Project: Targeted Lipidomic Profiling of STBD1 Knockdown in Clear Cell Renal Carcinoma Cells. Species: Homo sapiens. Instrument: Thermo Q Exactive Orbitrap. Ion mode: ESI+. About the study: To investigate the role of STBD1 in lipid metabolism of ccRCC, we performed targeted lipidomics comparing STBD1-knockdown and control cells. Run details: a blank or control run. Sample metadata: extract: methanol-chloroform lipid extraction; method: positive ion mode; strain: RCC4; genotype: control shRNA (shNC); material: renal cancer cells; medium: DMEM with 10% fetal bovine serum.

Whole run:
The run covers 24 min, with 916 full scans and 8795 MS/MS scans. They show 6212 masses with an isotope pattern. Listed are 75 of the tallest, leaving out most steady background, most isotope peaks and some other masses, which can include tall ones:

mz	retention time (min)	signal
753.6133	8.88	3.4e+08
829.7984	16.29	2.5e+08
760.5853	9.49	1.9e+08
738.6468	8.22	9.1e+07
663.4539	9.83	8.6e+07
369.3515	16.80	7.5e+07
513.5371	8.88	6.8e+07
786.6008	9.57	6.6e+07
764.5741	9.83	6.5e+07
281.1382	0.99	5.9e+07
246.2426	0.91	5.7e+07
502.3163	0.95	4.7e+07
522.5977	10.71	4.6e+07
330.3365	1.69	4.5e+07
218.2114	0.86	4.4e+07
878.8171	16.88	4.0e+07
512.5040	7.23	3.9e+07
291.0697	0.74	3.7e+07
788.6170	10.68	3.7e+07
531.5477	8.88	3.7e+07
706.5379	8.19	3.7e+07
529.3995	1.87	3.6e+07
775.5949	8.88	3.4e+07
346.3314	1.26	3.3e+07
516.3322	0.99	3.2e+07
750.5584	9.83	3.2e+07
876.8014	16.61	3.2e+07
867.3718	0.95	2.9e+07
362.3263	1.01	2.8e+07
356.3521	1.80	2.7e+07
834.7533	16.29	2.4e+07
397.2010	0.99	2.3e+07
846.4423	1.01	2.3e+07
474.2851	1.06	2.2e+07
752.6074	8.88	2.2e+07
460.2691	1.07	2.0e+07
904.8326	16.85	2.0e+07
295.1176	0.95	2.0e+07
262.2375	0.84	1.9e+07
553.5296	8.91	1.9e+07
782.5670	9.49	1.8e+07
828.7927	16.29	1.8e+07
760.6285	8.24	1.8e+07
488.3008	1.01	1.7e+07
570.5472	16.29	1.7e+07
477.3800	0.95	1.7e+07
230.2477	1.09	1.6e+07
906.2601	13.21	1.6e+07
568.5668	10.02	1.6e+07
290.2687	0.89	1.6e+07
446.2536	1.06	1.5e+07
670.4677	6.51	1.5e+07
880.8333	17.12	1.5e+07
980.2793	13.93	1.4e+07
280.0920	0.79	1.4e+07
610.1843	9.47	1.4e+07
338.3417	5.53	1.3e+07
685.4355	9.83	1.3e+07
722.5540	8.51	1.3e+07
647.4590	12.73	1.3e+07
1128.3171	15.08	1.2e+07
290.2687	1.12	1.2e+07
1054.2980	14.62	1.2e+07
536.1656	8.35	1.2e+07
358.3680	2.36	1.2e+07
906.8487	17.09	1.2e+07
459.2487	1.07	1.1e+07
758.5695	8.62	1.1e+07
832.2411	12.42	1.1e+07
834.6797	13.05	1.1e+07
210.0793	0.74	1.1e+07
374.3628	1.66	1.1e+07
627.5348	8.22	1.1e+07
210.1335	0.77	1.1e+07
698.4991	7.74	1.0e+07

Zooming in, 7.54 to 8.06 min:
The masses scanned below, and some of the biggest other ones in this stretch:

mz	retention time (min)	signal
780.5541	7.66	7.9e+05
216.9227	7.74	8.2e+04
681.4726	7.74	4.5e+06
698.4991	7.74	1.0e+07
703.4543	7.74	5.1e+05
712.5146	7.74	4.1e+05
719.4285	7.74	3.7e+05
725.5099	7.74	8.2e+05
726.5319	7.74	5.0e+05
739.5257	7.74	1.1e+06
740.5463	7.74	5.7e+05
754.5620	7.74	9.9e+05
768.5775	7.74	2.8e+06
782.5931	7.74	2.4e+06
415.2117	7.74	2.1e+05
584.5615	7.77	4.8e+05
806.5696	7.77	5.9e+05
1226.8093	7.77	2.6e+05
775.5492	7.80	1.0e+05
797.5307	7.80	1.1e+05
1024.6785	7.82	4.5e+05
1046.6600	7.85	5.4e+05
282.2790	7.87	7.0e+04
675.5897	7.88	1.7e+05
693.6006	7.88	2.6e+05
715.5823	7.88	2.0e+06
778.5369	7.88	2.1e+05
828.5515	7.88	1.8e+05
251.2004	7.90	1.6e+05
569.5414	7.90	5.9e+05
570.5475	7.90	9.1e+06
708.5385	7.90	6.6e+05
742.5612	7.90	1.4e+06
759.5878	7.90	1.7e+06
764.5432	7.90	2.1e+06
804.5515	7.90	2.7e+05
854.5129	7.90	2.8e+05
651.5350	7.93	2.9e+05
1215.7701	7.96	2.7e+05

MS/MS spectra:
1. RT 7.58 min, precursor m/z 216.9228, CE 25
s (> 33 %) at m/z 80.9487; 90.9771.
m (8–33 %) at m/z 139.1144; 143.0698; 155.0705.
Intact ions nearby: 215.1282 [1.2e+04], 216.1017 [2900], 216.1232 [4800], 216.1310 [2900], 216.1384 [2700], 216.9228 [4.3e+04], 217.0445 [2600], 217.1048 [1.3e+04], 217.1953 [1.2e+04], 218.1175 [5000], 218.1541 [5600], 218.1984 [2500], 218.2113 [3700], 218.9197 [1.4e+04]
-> Probably not a sample metabolite as such: salt cluster ion, C2H2O4ClNa4+. A better scan would help confirm this. Estimated probability 0.95.

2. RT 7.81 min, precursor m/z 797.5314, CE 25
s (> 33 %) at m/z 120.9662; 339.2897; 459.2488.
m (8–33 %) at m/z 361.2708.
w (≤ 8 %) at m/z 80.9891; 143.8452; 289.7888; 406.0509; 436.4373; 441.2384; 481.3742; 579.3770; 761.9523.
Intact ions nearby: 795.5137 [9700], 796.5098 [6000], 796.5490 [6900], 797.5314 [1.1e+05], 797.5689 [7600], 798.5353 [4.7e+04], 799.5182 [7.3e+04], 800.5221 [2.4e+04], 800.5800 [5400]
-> Ion formula probably C42H79NaO10P+.

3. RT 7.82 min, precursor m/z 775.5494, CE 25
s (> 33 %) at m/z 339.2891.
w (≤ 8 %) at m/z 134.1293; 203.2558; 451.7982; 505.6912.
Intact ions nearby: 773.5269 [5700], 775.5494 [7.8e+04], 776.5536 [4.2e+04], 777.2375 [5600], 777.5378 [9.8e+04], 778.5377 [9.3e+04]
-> Ion formula probably C42H80O10P+.

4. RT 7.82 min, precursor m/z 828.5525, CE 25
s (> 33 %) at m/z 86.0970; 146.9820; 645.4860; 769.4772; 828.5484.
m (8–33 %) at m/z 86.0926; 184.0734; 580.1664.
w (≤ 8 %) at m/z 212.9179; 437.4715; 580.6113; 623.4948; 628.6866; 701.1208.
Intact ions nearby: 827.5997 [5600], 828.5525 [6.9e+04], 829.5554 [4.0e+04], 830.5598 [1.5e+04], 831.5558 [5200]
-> Ion C46H80NNaO8P+, likely [M+Na]+ of C46H80NO8P; structure open. Estimated probability 0.83. Likely class: Glycerophospholipids.
Peak assignments:
m/z 828.5484 precursor
m/z 645.4860 C34H71NaO7P+
m/z 146.9820 C2H5NaO4P+
m/z 86.0970 C5H12N+

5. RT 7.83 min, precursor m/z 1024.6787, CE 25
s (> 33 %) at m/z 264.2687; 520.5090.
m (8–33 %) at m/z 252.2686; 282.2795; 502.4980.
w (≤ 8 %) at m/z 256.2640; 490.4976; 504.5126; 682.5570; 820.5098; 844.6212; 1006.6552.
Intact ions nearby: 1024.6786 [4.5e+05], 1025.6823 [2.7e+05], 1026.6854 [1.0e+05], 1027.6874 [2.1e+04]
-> Composition C52H98NO18+; not identified further.

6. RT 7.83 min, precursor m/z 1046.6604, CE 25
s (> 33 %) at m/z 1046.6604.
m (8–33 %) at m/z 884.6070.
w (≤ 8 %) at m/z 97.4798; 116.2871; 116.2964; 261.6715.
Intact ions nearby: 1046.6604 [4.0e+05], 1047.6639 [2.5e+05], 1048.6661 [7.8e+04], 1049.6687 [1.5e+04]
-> Composition C52H97NNaO18+; not identified further. Another ion of the same compound would help confirm this.

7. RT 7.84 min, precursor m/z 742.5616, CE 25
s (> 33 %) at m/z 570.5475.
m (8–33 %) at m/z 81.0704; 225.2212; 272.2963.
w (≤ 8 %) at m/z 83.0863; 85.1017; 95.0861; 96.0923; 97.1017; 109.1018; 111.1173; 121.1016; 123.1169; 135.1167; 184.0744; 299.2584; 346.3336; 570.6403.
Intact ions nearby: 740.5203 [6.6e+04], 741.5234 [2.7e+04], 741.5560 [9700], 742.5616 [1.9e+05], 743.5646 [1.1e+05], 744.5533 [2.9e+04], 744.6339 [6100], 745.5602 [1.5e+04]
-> Low-mass fragments fit 123.1169 C9H15+, 95.0861 C7H11+, 81.0704 C6H9+. No formula scored well. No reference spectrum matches.

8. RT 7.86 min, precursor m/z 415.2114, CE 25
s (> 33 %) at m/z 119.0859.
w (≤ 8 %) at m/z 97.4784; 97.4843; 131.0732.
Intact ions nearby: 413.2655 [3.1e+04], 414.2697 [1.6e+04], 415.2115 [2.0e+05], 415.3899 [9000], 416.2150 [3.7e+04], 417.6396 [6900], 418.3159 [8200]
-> Ion formula probably C24H31O6+. Estimated probability 0.52.
Peak assignments:
m/z 119.0859 C9H11+

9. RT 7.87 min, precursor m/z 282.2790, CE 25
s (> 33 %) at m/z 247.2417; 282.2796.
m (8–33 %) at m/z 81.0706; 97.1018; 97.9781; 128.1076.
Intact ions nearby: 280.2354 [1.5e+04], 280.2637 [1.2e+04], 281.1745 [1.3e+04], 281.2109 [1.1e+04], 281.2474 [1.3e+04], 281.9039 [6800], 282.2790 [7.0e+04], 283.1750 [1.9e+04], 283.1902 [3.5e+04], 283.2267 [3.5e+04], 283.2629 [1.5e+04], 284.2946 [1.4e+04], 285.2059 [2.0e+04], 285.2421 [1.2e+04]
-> Ion C18H36NO+, likely [M+H]+ of C18H35NO; structure open. Estimated probability 0.71.
Peak assignments:
m/z 282.2796 precursor
m/z 128.1076 C7H14NO+
m/z 97.1018 C7H13+
m/z 81.0706 C6H9+

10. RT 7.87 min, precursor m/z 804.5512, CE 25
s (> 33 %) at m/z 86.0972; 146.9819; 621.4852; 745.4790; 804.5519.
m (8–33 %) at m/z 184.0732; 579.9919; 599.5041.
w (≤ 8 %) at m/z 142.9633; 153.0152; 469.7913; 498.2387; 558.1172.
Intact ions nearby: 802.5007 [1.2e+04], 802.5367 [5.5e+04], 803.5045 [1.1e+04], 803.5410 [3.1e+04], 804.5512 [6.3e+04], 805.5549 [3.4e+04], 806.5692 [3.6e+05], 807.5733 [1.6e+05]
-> Ion C44H80NNaO8P+, likely [M+Na]+ of C44H80NO8P; structure open. Estimated probability 0.92. Likely class: Glycerophospholipids.
Peak assignments:
m/z 804.5519 precursor
m/z 745.4790 C41H71NaO8P+
m/z 599.5041 C37H68NaO4+
m/z 146.9819 C2H5NaO4P+
m/z 86.0972 C5H12N+

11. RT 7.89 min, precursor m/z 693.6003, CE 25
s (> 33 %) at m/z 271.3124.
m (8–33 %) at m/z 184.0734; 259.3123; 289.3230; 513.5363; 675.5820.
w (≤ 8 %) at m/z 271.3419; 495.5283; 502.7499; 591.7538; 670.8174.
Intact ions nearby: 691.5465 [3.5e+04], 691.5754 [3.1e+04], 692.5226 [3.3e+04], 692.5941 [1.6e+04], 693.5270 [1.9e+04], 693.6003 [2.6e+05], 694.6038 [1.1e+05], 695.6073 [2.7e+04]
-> Tentative formulas, best first: C38H81N2O8+, score 0.08. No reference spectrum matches.

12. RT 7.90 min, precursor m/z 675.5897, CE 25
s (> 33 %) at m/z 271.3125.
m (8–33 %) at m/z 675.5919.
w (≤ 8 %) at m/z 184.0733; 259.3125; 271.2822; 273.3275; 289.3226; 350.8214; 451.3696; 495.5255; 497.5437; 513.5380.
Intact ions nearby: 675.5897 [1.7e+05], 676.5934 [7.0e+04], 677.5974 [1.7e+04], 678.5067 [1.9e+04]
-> Tentative formulas, best first: C38H79N2O7+, score 0.14. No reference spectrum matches.

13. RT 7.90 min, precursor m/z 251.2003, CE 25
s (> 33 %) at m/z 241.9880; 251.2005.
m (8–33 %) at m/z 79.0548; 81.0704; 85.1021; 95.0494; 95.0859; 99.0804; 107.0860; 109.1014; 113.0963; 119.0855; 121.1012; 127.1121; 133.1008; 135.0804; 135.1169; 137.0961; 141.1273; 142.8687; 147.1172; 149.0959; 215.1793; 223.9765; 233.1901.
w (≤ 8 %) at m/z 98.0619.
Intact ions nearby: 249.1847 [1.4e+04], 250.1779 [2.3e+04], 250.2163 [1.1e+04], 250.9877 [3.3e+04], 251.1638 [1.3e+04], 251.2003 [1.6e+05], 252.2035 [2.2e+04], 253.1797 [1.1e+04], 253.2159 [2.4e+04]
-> Composition C16H27O2+; not identified further. Estimated probability 0.91.
Peak assignments:
m/z 251.2005 precursor
m/z 149.0959 C10H13O+
m/z 147.1172 C11H15+
m/z 141.1273 C9H17O+
m/z 137.0961 C9H13O+
m/z 135.1169 C10H15+
m/z 135.0804 C9H11O+
m/z 127.1121 C8H15O+
m/z 121.1012 C9H13+
m/z 119.0855 C9H11+
m/z 113.0963 C7H13O+
m/z 109.1014 C8H13+
m/z 107.0860 C8H11+
m/z 99.0804 C6H11O+
m/z 95.0859 C7H11+
m/z 95.0494 C6H7O+
m/z 85.1021 C6H13+
m/z 81.0704 C6H9+
m/z 79.0548 C6H7+

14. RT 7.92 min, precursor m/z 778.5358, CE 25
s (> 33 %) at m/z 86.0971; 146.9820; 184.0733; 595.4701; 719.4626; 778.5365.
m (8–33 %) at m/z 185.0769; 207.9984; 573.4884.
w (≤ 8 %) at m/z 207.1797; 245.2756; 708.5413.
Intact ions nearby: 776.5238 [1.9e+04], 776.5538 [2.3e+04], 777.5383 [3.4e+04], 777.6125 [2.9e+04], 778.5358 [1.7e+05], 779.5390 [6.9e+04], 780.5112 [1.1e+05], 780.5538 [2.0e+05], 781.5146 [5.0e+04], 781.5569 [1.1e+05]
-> Composition C42H78NNaO8P+; not identified further. Estimated probability 0.97. Likely class: Glycerophospholipids.
Peak assignments:
m/z 778.5365 precursor
m/z 573.4884 C35H66NaO4+
m/z 207.9984 C3H8NNaO6P+
m/z 146.9820 C2H5NaO4P+
m/z 86.0971 C5H12N+

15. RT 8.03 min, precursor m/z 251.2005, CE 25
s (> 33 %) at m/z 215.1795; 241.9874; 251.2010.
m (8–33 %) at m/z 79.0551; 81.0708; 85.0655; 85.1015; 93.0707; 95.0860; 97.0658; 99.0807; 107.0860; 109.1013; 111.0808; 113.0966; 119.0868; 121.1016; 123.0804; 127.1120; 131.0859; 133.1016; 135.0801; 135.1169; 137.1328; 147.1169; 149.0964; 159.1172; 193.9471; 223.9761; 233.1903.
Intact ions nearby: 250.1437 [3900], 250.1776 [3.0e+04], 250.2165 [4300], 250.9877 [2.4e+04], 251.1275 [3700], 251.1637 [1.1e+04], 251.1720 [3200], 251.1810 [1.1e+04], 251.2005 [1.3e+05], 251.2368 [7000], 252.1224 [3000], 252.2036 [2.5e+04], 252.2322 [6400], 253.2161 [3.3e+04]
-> Composition C16H27O2+; not identified further. Estimated probability 0.91.
Peak assignments:
m/z 251.2010 precursor
m/z 233.1903 C16H25O+
m/z 149.0964 C10H13O+
m/z 147.1169 C11H15+
m/z 137.1328 C10H17+
m/z 135.1169 C10H15+
m/z 135.0801 C9H11O+
m/z 133.1016 C10H13+
m/z 131.0859 C10H11+
m/z 127.1120 C8H15O+
m/z 123.0804 C8H11O+
m/z 121.1016 C9H13+
m/z 119.0868 C9H11+
m/z 113.0966 C7H13O+
m/z 111.0808 C7H11O+
m/z 109.1013 C8H13+
m/z 107.0860 C8H11+
m/z 99.0807 C6H11O+
m/z 97.0658 C6H9O+
m/z 95.0860 C7H11+
m/z 93.0707 C7H9+
m/z 85.1015 C6H13+
m/z 85.0655 C5H9O+
m/z 81.0708 C6H9+
m/z 79.0551 C6H7+

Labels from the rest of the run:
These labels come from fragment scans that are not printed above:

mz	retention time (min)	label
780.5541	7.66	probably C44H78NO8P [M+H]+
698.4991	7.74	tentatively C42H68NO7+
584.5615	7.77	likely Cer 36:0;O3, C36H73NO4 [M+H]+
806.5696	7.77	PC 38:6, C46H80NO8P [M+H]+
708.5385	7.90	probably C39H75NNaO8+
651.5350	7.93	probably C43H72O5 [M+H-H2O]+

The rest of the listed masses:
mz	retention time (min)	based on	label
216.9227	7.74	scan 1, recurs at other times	probably a salt cluster ion (perhaps background, or a peak's tail)
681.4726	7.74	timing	probably [M+H]+ of the molecule that gives 698.4991 (tentatively C42H64O7)
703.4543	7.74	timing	probably [M+Na]+ of the molecule that gives 698.4991 (tentatively C42H64O7)
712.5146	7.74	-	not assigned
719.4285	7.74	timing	probably [M+K]+ of the molecule that gives 698.4991 (tentatively C42H64O7)
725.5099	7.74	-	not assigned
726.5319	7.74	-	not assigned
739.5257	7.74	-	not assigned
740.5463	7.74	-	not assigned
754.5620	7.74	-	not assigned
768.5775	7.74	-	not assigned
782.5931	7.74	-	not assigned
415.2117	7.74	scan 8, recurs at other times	tentatively C24H31O6+ (perhaps background, or a peak's tail)
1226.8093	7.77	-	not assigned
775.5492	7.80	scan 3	tentatively C42H80O10P+
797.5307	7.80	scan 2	tentatively C42H79NaO10P+
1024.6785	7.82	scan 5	probably C52H98NO18+
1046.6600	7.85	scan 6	probably C52H97NNaO18+
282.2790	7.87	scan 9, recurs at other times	probably C18H35NO [M+H]+ (perhaps background, or a peak's tail)
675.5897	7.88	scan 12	not assigned
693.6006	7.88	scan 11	not assigned
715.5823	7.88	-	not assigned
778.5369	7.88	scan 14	C42H78NNaO8P+
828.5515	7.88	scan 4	probably C46H80NO8P [M+Na]+
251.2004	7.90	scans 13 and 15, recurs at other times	C16H27O2+ (perhaps background, or a peak's tail)
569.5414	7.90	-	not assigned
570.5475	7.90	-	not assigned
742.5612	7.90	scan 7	not assigned
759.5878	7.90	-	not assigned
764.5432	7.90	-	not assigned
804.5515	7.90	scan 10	probably C44H80NO8P [M+Na]+
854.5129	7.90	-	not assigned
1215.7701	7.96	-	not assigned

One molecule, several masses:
- At 7.74 min, 4 masses probably come from one molecule, C42H64O7: 698.4991 [M+NH4]+, 681.4726 [M+H]+, 703.4543 [M+Na]+ and 719.4285 [M+K]+.